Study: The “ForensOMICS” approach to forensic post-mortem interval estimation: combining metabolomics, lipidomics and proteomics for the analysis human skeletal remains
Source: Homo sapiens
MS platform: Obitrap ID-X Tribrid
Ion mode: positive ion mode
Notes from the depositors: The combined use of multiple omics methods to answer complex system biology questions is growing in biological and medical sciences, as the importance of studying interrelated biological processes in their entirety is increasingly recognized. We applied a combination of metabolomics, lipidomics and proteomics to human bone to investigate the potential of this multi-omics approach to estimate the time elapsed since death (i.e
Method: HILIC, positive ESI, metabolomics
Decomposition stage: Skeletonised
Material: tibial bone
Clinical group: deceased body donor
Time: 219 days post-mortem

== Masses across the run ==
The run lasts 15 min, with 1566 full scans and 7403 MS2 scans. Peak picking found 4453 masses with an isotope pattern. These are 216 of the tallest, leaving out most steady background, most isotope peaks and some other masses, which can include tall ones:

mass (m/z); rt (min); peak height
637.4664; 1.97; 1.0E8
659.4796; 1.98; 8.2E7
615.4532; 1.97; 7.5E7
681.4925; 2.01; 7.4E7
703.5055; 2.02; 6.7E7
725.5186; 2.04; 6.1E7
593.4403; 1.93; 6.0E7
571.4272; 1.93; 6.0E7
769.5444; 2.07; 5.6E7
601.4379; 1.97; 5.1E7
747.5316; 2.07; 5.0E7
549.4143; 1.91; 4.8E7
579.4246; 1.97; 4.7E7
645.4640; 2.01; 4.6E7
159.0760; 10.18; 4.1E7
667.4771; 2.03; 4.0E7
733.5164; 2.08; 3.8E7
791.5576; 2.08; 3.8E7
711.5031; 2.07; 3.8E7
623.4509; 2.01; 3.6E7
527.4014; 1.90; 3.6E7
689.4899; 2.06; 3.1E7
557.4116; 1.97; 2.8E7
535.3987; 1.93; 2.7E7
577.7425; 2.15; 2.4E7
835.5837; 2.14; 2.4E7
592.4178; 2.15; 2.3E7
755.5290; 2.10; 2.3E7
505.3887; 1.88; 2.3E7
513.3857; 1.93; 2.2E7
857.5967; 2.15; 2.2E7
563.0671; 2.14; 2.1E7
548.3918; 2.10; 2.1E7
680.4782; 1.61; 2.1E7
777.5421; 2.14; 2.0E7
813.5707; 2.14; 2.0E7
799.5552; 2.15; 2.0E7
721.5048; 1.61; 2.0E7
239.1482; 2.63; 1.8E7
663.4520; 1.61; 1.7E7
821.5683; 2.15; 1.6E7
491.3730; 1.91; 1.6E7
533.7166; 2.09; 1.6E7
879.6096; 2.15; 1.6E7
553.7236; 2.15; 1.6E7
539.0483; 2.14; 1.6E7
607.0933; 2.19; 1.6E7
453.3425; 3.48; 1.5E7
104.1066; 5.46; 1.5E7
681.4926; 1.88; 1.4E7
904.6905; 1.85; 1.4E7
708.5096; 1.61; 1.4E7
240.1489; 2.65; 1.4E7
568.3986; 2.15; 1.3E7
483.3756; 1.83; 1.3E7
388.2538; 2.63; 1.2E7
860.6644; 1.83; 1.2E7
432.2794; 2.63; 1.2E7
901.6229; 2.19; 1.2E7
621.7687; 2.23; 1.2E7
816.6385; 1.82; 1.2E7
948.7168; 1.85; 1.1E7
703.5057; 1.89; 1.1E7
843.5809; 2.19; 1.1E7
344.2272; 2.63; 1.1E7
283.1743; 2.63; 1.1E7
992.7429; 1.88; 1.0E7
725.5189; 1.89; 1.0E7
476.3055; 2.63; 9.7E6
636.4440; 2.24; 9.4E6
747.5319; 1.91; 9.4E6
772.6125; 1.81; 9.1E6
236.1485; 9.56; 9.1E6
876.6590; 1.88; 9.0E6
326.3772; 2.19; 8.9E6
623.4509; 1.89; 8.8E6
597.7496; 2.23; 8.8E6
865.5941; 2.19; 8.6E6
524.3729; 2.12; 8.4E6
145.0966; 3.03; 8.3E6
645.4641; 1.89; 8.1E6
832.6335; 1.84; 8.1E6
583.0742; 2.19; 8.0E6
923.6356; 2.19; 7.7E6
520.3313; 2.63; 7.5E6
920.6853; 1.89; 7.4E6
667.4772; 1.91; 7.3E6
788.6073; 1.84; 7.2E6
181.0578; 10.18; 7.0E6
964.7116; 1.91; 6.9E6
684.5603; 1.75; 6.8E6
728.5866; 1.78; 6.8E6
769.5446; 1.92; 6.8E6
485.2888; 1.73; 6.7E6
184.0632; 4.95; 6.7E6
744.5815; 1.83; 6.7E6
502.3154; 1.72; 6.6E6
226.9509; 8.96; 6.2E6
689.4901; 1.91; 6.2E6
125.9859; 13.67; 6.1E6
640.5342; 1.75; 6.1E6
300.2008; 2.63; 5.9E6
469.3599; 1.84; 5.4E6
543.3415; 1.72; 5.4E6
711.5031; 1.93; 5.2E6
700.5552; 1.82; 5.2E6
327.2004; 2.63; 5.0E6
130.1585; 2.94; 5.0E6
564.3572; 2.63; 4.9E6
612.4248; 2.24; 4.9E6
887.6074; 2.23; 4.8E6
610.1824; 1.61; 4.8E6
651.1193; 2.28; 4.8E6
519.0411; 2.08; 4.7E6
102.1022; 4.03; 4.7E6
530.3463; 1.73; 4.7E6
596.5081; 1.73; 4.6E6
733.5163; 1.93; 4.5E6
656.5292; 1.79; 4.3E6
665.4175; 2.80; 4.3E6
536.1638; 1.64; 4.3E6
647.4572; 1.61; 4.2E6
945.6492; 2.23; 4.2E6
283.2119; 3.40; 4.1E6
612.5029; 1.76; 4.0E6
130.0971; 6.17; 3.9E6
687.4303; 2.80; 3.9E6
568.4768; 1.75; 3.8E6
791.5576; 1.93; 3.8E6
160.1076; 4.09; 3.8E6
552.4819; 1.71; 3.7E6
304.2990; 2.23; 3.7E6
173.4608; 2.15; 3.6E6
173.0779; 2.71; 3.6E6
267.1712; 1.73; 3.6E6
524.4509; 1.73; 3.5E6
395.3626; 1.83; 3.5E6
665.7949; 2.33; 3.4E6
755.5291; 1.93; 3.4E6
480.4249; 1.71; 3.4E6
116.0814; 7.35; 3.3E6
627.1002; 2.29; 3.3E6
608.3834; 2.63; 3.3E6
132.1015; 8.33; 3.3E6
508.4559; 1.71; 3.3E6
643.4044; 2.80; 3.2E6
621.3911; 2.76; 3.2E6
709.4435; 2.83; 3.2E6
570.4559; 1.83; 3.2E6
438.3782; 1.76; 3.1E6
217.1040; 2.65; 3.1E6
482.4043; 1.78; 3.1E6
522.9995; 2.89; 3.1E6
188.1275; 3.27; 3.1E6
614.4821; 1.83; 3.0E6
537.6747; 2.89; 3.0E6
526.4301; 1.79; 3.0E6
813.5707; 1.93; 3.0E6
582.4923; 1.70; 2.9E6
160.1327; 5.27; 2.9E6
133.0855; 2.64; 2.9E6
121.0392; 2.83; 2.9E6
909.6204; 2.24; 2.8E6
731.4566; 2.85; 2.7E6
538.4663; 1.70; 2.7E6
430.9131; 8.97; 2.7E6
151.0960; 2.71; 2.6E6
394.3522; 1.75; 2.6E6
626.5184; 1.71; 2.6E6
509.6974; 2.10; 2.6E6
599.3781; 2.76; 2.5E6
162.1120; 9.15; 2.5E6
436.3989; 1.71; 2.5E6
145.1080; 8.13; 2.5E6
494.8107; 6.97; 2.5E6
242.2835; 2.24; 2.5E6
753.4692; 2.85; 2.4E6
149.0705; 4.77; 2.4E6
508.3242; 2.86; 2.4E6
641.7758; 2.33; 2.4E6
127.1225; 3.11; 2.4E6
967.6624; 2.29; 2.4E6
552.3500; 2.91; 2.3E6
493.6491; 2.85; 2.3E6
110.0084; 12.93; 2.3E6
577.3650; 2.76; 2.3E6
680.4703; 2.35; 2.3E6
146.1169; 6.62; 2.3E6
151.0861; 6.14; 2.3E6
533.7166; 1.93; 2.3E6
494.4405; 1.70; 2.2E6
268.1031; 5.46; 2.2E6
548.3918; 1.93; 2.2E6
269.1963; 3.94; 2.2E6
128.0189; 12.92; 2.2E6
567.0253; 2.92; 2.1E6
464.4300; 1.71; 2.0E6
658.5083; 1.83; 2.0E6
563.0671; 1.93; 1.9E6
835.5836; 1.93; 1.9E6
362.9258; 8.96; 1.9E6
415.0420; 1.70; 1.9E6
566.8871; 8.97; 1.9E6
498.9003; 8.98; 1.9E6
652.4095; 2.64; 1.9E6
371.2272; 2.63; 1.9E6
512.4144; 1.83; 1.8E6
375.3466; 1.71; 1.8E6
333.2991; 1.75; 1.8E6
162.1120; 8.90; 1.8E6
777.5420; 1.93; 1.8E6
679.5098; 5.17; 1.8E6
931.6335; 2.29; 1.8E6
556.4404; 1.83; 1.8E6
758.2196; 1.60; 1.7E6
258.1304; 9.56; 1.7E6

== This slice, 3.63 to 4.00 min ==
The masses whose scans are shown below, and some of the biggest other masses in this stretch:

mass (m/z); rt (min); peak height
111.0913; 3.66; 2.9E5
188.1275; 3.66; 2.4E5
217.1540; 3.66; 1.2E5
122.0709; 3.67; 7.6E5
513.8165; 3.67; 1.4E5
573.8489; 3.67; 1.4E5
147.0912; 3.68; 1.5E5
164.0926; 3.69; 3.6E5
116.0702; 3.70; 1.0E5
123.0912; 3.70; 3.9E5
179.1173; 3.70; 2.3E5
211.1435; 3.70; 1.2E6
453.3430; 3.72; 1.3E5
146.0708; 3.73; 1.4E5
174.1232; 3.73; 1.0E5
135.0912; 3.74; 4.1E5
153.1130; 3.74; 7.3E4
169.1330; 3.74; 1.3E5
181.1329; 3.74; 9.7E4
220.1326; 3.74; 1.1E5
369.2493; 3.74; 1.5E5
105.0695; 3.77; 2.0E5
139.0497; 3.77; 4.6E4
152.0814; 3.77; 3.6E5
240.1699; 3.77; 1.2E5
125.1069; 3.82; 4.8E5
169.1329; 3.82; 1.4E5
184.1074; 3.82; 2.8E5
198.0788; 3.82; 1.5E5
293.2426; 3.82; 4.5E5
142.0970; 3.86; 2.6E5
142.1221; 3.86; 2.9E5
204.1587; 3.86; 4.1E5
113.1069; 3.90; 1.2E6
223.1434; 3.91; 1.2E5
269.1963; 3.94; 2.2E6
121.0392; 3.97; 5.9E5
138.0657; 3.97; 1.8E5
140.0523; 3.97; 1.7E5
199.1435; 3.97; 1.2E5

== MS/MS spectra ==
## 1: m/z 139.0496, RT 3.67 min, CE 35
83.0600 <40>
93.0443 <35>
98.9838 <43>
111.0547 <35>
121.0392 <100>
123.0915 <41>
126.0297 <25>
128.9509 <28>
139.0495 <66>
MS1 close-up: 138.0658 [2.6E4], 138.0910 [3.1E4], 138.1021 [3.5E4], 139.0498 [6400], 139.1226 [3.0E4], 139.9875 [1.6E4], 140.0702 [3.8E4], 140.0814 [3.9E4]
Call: C6H7N2O2+; most likely C6H6N2O2 as [M+H]+. No structure assigned. Confidence 0.82. The spectrum may be mixed.
Possible structures for C6H6N2O2 [M+H]+ (probability): 0.34 Urocanic acid, O=C(O)C=Cc1cnc[nH]1 | 0.12 2-aminonicotinic acid, Nc1ncccc1C(=O)O | 0.54 something else
Peaks: 83.0600: C4H7N2+ | 93.0443: C5H5N2+ | 111.0547: C5H7N2O+ | 121.0392: C6H5N2O+ | 139.0495: precursor

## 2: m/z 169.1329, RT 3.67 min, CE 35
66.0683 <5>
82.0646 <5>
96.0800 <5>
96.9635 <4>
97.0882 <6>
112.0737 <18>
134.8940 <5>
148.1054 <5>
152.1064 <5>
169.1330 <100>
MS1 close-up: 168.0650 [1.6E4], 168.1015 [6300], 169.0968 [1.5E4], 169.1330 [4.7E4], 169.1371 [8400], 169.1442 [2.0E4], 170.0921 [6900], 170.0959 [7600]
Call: Tentative composition C9H17N2O+. The spectrum may be mixed.

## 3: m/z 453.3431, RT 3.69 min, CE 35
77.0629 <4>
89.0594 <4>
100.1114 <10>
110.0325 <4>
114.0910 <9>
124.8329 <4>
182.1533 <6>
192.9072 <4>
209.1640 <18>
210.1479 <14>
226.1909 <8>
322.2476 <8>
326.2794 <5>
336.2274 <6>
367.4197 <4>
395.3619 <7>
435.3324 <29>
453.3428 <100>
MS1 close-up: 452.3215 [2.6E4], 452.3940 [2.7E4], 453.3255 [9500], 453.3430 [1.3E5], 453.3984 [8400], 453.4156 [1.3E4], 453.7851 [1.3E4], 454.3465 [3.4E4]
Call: Composition C24H45N4O4+; not identified further. Confidence 0.99. Likely class: Lactams.
Peaks: 100.1114: C6H14N+ | 114.0910: C6H12NO+ | 182.1533: C11H20NO+ | 209.1640: C12H21N2O+ | 210.1479: C12H20NO2+ | 226.1909: C12H24N3O+ | 322.2476: C18H32N3O2+ | 326.2794: C18H36N3O2+ | 336.2274: C18H30N3O3+ | 453.3428: precursor

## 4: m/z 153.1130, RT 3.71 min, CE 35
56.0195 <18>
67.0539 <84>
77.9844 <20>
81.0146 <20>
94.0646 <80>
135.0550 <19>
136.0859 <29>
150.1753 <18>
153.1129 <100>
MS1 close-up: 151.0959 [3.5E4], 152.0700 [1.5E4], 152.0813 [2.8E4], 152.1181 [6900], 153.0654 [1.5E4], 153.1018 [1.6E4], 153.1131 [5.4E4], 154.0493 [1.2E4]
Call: C7H13N4+; most likely C7H12N4 as [M+H]+. No structure assigned. Confidence 0.72.
Possible structures for C7H12N4 [M+H]+ (probability): 0.16 N'-amino-5-ethyl-1H-pyrrole-2-carboximidamide, CCc1ccc(C(N)=NN)[nH]1 | 0.04 2-(2,5-dimethylpyrrol-1-yl)guanidine, Cc1ccc(C)n1N=C(N)N | 0.04 2-(2-cyanocyclopentyl)guanidine, N#CC1CCCC1N=C(N)N | 0.76 something else
Peaks: 67.0539: C5H7+ | 94.0646: C6H8N+ | 136.0859: C7H10N3+ | 153.1129: precursor

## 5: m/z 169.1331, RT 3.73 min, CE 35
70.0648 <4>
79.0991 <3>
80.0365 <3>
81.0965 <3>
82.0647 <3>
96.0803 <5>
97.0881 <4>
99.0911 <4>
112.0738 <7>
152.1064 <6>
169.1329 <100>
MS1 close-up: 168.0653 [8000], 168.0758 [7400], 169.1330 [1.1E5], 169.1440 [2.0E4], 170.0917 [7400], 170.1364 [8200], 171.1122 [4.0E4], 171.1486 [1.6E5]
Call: Tentative composition C9H17N2O+. Confidence 0.87.
Possible structures for C9H16N2O [M+H]+ (probability): 0.20 2,2,5,5-tetramethyl-2,5-dihydro-1H-pyrrole-3-carboxamide, CC1(C)C=C(C(N)=O)C(C)(C)N1 | 0.06 CC1CC2(C)NCCCN2C1=O | 0.05 CCCC12CCC(=O)N1CCN2 | 0.69 something else
Peaks: 70.0648: C4H8N+ | 80.0365: C4H4N2+• | 82.0647: C5H8N+ | 96.0803: C6H10N+ | 99.0911: C5H11N2+ | 152.1064: C9H14NO+ | 169.1329: precursor

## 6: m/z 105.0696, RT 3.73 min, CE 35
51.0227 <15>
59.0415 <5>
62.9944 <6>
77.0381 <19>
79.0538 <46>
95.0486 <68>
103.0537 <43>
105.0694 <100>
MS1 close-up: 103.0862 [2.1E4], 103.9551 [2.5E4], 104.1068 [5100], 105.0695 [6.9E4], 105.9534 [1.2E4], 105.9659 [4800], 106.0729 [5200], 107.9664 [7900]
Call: Composition C8H9+; not identified further.

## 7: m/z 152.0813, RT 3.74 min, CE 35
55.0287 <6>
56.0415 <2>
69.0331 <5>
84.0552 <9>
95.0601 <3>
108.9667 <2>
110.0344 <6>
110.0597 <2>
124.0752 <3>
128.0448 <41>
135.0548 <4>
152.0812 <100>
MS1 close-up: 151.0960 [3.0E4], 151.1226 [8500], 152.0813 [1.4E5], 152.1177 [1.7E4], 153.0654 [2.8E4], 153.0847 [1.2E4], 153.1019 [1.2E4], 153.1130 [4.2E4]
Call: C7H10N3O+; most likely C7H9N3O as [M+H]+. No structure assigned.

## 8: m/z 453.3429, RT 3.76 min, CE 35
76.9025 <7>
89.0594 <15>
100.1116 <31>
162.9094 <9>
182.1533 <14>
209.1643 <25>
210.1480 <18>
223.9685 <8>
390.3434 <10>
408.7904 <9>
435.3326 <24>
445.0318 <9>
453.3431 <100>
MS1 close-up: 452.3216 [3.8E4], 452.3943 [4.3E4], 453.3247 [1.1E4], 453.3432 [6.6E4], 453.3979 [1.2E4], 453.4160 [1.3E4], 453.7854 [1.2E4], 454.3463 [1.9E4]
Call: Composition C24H45N4O4+; not identified further. Confidence 0.97. Likely class: Lactams. This scan alone may not settle the call.
Peaks: 100.1116: C6H14N+ | 182.1533: C11H20NO+ | 209.1643: C12H21N2O+ | 210.1480: C12H20NO2+ | 453.3431: precursor

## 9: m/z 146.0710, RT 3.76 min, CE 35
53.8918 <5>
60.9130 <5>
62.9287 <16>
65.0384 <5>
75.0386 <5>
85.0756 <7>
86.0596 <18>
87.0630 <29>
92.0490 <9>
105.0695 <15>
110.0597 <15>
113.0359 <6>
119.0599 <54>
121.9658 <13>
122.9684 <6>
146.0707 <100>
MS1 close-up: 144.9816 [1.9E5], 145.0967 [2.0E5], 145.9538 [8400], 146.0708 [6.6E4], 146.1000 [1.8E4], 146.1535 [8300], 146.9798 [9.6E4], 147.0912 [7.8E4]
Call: Tentative composition C8H8N3+.

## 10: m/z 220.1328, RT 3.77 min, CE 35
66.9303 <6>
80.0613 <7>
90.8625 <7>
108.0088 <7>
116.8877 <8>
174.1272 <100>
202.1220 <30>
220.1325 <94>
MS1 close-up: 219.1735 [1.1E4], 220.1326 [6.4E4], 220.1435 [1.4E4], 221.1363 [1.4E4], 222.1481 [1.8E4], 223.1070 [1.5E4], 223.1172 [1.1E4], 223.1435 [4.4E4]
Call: C13H18NO2+; most likely C13H17NO2 as [M+H]+. No structure assigned. Confidence 0.94.
Possible structures for C13H17NO2 [M+H]+ (probability): 0.49 Pethidinic acid, CN1CCC(C(=O)O)(c2ccccc2)CC1 | 0.51 something else
Peaks: 174.1272: C12H16N+ | 202.1220: C13H16NO+ | 220.1325: precursor

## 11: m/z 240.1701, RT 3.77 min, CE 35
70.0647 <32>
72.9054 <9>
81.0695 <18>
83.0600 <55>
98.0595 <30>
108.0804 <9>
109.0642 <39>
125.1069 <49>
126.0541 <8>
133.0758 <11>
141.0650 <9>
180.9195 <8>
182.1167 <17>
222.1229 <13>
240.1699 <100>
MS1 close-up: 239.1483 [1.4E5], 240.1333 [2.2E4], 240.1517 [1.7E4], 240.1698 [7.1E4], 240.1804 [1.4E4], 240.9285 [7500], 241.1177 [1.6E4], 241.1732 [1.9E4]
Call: Tentative composition C12H22N3O2+. Confidence 0.80.
Peaks: 70.0647: C4H8N+ | 81.0695: C6H9+ | 83.0600: C4H7N2+ | 98.0595: C5H8NO+ | 108.0804: C7H10N+ | 109.0642: C7H9O+ | 125.1069: C7H13N2+ | 126.0541: C6H8NO2+ | 141.0650: C6H9N2O2+ | 182.1167: C10H16NO2+ | 240.1699: precursor

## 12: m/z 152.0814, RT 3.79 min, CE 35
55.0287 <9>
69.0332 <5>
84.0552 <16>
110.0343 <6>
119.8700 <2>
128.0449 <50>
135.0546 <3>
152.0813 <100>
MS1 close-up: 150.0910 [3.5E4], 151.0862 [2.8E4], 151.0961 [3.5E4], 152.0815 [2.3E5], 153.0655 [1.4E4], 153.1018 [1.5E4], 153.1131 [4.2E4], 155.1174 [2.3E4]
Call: C7H10N3O+; most likely C7H9N3O as [M+H]+. No structure assigned.

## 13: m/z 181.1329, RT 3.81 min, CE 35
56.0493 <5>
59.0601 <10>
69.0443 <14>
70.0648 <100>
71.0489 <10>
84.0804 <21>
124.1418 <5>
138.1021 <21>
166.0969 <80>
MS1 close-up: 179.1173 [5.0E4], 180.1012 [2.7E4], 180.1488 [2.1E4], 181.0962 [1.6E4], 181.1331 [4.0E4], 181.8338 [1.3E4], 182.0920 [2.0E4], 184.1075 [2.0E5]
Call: Tentative composition C10H17N2O+. Confidence 0.87.
Peaks: 56.0493: C3H6N+ | 59.0601: C2H7N2+ | 69.0443: C3H5N2+ | 70.0648: C4H8N+ | 71.0489: C4H7O+ | 84.0804: C5H10N+

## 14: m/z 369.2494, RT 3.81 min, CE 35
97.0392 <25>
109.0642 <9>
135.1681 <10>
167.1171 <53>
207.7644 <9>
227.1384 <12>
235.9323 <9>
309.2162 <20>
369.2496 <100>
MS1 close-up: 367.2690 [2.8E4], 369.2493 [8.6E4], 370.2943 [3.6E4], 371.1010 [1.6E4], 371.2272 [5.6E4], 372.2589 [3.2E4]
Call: Ranked ion formulas (unconfirmed): C18H33N4O4+, score 0.09.

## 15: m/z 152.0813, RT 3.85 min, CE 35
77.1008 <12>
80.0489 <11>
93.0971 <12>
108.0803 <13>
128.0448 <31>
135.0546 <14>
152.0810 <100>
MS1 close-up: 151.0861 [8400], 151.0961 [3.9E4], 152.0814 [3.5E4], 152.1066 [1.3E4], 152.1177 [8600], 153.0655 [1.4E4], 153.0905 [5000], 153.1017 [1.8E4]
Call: C7H10N3O+; most likely C7H9N3O as [M+H]+. No structure assigned.

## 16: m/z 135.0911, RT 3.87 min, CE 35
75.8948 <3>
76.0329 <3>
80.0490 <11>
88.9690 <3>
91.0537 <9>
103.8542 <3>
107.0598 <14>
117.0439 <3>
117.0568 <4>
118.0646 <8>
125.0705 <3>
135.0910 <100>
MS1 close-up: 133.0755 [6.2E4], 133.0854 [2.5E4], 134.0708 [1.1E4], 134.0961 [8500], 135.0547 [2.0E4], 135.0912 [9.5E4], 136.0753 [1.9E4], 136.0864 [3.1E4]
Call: C8H11N2+; most likely C8H10N2 as [M+H]+. No structure assigned. Confidence 0.74.
Peaks: 80.0490: C5H6N+ | 91.0537: C7H7+ | 107.0598: C6H7N2+ | 117.0568: C8H7N+• | 118.0646: C8H8N+ | 135.0910: precursor

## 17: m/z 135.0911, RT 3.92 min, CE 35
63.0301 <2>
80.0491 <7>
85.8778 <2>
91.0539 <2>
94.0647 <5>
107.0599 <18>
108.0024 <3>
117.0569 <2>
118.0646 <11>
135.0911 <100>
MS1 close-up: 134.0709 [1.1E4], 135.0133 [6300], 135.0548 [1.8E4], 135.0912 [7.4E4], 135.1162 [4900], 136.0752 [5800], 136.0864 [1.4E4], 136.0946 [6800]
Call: C8H11N2+; most likely C8H10N2 as [M+H]+. No structure assigned. Confidence 0.76.
Peaks: 80.0491: C5H6N+ | 91.0539: C7H7+ | 94.0647: C6H8N+ | 107.0599: C6H7N2+ | 117.0569: C8H7N+• | 118.0646: C8H8N+ | 135.0911: precursor

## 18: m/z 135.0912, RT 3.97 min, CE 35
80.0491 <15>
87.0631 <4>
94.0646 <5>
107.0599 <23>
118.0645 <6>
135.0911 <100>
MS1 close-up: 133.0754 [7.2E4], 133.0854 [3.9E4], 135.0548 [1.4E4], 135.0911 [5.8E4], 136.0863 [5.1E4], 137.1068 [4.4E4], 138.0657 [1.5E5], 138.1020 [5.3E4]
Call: C8H11N2+; most likely C8H10N2 as [M+H]+. No structure assigned. Confidence 0.90.
Possible structures for C8H10N2 [M+H]+ (probability): 0.37 3-(azetidin-1-yl)pyridine, c1cncc(N2CCC2)c1 | 0.63 something else
Peaks: 80.0491: C5H6N+ | 94.0646: C6H8N+ | 107.0599: C6H7N2+ | 118.0645: C8H8N+ | 135.0911: precursor

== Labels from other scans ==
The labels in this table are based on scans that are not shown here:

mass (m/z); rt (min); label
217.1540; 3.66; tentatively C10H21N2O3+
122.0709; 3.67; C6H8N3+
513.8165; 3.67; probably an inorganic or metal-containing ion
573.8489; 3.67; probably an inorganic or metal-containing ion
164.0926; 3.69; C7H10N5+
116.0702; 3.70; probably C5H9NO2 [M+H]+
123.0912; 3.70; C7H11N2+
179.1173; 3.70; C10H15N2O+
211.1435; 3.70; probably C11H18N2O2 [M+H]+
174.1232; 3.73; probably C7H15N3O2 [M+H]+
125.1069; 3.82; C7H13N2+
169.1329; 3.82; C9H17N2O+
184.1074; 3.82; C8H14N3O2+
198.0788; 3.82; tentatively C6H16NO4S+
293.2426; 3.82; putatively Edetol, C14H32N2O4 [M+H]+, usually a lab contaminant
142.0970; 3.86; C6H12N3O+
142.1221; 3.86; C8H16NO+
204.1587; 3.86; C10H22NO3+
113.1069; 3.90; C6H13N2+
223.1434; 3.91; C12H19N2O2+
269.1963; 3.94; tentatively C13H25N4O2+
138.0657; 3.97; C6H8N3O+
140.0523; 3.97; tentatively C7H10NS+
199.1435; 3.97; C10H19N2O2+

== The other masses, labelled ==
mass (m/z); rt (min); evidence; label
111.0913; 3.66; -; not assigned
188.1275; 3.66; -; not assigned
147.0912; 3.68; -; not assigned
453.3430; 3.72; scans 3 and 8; C24H45N4O4+
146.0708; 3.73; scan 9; tentatively C8H8N3+
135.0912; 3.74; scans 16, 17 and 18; probably C8H10N2 [M+H]+
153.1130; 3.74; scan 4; probably C7H12N4 [M+H]+
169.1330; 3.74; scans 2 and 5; tentatively C9H17N2O+ (the spectrum may be mixed)
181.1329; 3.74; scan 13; tentatively C10H17N2O+
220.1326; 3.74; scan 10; probably C13H17NO2 [M+H]+
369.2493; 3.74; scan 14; not assigned
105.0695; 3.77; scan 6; probably C8H9+
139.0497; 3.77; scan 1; probably C6H6N2O2 [M+H]+ (the spectrum may be mixed)
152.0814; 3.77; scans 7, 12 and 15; probably C7H9N3O [M+H]+
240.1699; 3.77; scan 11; tentatively C12H22N3O2+
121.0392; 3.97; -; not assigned